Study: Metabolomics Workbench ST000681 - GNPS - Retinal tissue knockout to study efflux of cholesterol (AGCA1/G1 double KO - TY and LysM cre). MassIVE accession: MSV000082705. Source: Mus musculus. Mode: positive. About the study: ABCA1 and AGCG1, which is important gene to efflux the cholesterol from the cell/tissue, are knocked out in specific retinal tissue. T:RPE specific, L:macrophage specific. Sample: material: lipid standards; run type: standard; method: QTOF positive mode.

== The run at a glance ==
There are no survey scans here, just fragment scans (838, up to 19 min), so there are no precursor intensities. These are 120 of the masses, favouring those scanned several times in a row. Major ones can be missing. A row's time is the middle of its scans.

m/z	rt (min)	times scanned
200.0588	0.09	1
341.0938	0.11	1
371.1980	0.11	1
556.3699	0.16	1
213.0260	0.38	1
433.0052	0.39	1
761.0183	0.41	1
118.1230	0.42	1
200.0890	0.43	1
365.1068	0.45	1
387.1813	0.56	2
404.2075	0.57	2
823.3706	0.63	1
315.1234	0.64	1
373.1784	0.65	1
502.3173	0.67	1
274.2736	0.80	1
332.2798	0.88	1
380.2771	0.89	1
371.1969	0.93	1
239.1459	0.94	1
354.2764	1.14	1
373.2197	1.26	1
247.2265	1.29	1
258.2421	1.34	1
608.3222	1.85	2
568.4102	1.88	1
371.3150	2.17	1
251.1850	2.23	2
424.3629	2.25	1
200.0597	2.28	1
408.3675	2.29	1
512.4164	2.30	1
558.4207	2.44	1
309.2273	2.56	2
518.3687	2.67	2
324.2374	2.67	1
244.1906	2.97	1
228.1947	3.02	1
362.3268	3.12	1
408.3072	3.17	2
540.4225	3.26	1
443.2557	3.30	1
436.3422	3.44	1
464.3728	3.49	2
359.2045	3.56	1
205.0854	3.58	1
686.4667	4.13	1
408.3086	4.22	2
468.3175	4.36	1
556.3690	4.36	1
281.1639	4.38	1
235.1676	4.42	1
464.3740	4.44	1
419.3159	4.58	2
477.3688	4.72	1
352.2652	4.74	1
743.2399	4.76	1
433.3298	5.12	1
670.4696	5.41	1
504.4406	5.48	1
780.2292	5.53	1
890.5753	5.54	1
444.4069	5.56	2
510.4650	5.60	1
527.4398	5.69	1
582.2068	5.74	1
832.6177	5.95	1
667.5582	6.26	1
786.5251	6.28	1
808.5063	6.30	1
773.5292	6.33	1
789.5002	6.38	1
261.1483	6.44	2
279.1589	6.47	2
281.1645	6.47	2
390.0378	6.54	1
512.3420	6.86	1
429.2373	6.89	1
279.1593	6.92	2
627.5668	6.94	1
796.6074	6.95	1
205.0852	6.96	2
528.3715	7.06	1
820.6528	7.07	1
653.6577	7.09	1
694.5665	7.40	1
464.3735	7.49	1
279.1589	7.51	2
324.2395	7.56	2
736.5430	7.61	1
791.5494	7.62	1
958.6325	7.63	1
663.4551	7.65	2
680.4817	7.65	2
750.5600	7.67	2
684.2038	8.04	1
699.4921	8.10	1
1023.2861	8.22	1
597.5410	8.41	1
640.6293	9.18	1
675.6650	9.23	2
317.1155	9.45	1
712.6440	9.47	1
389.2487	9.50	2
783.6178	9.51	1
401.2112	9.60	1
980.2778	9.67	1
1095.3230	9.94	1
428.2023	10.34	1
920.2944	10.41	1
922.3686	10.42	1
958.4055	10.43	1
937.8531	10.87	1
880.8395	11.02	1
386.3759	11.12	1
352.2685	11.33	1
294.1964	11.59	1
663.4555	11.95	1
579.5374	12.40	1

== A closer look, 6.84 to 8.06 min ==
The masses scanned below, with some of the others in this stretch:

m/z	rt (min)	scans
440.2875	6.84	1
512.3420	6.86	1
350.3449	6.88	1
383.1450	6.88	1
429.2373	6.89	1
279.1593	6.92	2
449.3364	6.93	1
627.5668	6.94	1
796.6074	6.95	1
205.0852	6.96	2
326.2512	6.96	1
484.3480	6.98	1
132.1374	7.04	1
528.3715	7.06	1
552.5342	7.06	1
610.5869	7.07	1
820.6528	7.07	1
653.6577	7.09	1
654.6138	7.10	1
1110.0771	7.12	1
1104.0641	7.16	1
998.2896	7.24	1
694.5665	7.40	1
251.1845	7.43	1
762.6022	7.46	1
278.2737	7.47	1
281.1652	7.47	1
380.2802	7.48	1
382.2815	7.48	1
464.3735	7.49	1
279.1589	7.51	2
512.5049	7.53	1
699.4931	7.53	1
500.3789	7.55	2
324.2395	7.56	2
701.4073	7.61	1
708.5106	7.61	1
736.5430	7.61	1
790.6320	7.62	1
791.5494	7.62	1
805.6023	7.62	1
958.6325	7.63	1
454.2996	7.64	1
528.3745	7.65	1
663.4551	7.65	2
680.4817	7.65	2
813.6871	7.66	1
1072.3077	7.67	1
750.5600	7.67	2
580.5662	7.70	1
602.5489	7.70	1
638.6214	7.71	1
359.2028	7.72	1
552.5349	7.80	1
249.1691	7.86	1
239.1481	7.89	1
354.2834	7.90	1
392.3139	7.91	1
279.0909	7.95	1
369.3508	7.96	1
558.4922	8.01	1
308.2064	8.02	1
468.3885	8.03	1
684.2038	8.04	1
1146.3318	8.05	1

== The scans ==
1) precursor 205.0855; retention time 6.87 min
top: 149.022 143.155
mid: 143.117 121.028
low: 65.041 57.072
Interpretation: Ion formula C12H13O3+; adduct and structure open. Possibly formed in the source. Confidence 1.00.
Peaks: 149.022: C8H5O3+ loss of C4H8; 121.028: C7H5O2+ loss of C5H8O

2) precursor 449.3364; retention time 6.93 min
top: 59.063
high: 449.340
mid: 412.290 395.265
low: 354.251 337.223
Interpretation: Ion formula C29H46NaO2+; adduct and structure open. Possibly formed in the source. Much of the strong signal is not assigned to this ion.

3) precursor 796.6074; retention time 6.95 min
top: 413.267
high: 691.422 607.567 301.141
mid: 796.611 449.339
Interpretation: Lipid: PG 36:0 (C42H83O10P, [M+NH4]+). Only the total of carbons and double bonds is known.
Peaks: 796.611: C42H87NO10P+ (precursor); 607.567: C39H75O4+; 449.339: C24H50O5P+

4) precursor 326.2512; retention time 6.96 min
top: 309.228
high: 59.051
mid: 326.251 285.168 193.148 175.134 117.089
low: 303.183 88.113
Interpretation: Best ion formula, uncertain: C15H36NO6+. A better scan would help confirm this. Confidence 0.56.
Peaks: 326.251: C15H36NO6+ (precursor); 309.228: C15H33O6+ loss of NH3
Structure candidates for C15H32O6 [M+NH4]+, most likely first: PPG (5), CC(O)COC(C)COC(C)COC(C)COC(C)CO, p=7%; OCCCOCCCOCCCOCCCOCCCO, p=7%; other, p=86%

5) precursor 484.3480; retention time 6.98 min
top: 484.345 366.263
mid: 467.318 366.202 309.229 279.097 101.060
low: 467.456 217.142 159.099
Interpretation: Precursor loses NH3 to 467.318.

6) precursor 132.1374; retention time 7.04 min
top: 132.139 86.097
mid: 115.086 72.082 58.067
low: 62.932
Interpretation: C7H18NO+; most likely C7H17NO as [M+H]+. No structure assigned. Confidence 0.90.
Peaks: 132.139: C7H18NO+ (precursor); 86.097: C5H12N+ loss of C2H6O; 72.082: C4H10N+ loss of C3H8O

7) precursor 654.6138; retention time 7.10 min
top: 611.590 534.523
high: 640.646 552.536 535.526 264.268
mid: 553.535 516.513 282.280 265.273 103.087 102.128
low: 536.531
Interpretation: Fragments with one fitting formula: 103.087 C4H11N2O+, 102.128 C6H16N+.

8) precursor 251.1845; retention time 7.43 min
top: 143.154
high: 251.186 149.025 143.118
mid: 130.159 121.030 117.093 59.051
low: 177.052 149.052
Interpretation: Fragments with one fitting formula: 143.154 C8H19N2+, 130.159 C8H20N+.

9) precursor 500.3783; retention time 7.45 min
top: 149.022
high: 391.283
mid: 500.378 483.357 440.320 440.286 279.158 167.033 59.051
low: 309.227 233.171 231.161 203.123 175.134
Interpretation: Tentatively PPG (8), CC(O)COC(C)COC(C)COC(C)COC(C)COC(C)COC(C)COC(C)CO or a related isomer (C24H50O9, [M+NH4]+). This spectrum alone may not be enough to confirm it. Confidence 0.51.
Peaks: 500.378: C24H54NO9+ (precursor); 440.320: C21H46NO8+ loss of C3H8O; 167.033: C8H7O4+; 149.022: C8H5O3+
Structure candidates for C24H50O9 [M+NH4]+, most likely first: PPG (8), CC(O)COC(C)COC(C)COC(C)COC(C)COC(C)COC(C)COC(C)CO, p=43%; other, p=57%

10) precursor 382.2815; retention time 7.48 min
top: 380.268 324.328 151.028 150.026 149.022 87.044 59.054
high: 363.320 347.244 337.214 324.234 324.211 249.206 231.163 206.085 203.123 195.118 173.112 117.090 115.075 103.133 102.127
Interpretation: Precursor loses H2O + NH3 to 347.244. Fragments with one fitting formula: 102.127 C6H16N+, 87.044 C4H7O2+.

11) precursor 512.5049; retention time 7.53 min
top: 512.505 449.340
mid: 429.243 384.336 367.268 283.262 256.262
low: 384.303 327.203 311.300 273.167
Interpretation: Best ion formula, uncertain: C32H66NO3+. A better scan would help confirm this.

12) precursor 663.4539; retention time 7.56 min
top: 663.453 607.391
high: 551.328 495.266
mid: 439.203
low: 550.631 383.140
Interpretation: [M+H]+, C42H63O4P, CC(C)(C)c1ccc(OP(=O)(Oc2ccc(C(C)(C)C)cc2C(C)(C)C)Oc2ccc(C(C)(C)C)cc2C(C)(C)C)c(C(C)(C)C)c1, Tris(2,4-di-tert-butylphenyl)phosphate [level 2].
Peaks: 663.453: C42H64O4P+ (precursor); 607.391: C38H56O4P+ loss of C4H8; 551.328: C34H48O4P+ loss of C8H16; 495.266: C30H40O4P+ loss of C12H24; 439.203: C26H32O4P+; 383.140: C22H24O4P+

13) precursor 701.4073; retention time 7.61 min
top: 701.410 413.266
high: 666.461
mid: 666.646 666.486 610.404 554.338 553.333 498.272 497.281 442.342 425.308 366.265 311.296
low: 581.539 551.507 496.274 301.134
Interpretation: Appears at about the same time as scan 12, and together they fit one molecule, C42H63O4P, as [M+H]+ there and [M+K]+ here. So this ion is probably C42H63KO4P+.

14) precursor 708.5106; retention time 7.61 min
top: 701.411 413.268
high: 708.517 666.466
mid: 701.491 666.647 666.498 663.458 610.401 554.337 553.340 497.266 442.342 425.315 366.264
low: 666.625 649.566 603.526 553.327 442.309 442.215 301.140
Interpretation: Precursor loses C2H2O to 666.498, C3H6 to 666.466.

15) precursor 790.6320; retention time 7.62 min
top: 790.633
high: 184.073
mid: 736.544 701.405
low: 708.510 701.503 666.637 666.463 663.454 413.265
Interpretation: Level 3: PC 36:0 | C44H88NO8P | [M+H]+.
Peaks: 790.633: C44H89NO8P+ (precursor); 184.073: C5H15NO4P+

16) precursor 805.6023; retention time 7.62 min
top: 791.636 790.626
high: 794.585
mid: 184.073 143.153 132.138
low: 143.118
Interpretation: Fragments with one fitting formula: 143.153 C8H19N2+, 132.138 C7H18NO+.

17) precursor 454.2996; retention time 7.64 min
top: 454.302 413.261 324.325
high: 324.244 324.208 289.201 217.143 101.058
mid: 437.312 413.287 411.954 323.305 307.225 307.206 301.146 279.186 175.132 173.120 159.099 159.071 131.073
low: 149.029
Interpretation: Formula candidates: C25H44NO4S+, score 0.25.

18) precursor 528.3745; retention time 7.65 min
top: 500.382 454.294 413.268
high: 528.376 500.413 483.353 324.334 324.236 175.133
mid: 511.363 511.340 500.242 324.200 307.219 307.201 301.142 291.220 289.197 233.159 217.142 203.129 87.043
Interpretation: Best ion formula, uncertain: C25H54NO10+. This spectrum alone may not be enough to confirm it.

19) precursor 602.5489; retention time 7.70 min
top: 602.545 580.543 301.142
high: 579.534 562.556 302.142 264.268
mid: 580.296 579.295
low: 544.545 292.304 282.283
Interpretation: Ion formula C37H73NNaO3+; adduct and structure open. This ion alone may not settle the call.

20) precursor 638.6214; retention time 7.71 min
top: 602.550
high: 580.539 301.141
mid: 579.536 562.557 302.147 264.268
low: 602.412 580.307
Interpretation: Reads as inorganic or metal-containing ion. Confidence 0.80.

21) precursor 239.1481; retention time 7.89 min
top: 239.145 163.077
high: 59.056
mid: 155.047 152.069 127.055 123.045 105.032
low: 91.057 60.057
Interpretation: No confident match or formula.

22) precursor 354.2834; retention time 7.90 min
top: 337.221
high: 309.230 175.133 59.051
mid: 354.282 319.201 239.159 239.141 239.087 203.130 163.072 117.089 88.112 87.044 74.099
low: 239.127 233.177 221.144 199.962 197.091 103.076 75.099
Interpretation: Best ion formula, uncertain: C17H40NO6+. This spectrum alone may not be enough to confirm it. Much of the strong signal is not assigned to this ion.

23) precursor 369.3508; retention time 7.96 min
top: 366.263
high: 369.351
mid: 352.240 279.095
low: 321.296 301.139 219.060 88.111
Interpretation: Ion formula C27H45+; adduct and structure open. A better scan would help confirm this. Much of the strong signal is not assigned to this ion.

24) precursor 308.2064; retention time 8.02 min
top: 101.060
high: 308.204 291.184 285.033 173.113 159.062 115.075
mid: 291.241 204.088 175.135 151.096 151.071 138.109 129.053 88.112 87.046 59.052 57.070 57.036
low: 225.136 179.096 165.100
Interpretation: Fragments with one fitting formula: 88.112 C5H14N+, 57.070 C4H9+.

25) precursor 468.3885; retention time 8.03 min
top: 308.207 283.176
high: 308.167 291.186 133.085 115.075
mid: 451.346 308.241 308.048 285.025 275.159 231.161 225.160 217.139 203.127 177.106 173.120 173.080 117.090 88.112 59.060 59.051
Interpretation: C24H54NO7+; most likely C24H50O7 as [M+NH4]+. No structure assigned.

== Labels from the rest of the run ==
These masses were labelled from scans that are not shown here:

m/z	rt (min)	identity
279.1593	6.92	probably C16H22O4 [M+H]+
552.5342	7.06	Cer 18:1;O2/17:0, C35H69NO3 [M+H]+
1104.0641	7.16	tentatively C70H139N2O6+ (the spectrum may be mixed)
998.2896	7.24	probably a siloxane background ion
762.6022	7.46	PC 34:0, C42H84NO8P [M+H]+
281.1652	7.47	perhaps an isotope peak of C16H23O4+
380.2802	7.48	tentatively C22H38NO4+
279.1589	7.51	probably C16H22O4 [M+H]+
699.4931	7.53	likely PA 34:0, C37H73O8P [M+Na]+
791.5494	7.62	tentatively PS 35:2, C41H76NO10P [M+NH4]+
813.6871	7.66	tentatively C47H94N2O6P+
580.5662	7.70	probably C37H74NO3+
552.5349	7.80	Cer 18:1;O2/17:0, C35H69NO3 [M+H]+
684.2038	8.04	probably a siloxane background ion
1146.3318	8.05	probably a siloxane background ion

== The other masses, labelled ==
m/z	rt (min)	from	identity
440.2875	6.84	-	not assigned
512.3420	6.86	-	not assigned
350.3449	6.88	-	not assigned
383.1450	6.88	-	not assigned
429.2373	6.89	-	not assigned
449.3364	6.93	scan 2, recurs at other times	probably C29H46NaO2+ (the spectrum may be mixed) (perhaps background, or a peak's tail)
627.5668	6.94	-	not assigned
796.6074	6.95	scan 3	PG 36:0 or its isomer BMP, C42H83O10P [M+NH4]+
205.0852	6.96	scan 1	C12H13O3+
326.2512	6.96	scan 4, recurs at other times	tentatively C15H36NO6+ (perhaps background, or a peak's tail)
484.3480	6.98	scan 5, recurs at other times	not assigned (perhaps background, or a peak's tail)
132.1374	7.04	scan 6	probably C7H17NO [M+H]+
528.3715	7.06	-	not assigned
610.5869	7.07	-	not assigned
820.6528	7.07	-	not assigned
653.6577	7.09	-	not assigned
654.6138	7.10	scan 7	not assigned
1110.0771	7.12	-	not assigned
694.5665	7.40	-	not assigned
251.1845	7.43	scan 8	not assigned
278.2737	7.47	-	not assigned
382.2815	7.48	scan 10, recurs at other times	not assigned (perhaps background, or a peak's tail)
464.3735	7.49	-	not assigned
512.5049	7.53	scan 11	tentatively C32H66NO3+
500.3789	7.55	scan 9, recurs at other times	tentatively PPG (8) or an isomer, C24H50O9 [M+NH4]+, usually a lab contaminant (perhaps background, or a peak's tail)
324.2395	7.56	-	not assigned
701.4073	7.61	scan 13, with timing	probably [M+K]+ of the molecule that gives 663.4551 (putatively Tris(2,4-di-tert-butylphenyl)phosphate), usually a lab contaminant
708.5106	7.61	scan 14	not assigned
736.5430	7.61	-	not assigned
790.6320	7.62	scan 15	PC 36:0, C44H88NO8P [M+H]+
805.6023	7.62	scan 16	not assigned
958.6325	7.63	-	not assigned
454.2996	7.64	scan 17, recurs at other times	not assigned (perhaps background, or a peak's tail)
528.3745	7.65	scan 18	tentatively C25H54NO10+
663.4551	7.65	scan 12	putatively Tris(2,4-di-tert-butylphenyl)phosphate, C42H63O4P [M+H]+, usually a lab contaminant
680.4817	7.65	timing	probably [M+NH4]+ of the molecule that gives 663.4551 (putatively Tris(2,4-di-tert-butylphenyl)phosphate), usually a lab contaminant
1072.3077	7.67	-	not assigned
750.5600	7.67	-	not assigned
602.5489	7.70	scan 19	probably C37H73NNaO3+
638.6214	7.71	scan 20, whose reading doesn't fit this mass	not assigned
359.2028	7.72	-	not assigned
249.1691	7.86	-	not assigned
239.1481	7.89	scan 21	not assigned
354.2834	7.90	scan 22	tentatively C17H40NO6+ (the spectrum may be mixed)
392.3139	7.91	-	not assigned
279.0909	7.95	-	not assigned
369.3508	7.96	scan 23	probably C27H45+ (the spectrum may be mixed)
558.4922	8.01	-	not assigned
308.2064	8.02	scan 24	not assigned
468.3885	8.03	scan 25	probably C24H50O7 [M+NH4]+

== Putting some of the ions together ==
- At 7.65 min, 3 masses probably come from one molecule, putatively Tris(2,4-di-tert-butylphenyl)phosphate (C42H63O4P), usually a lab contaminant: 663.4551 [M+H]+, 680.4817 [M+NH4]+ and 701.4073 [M+K]+.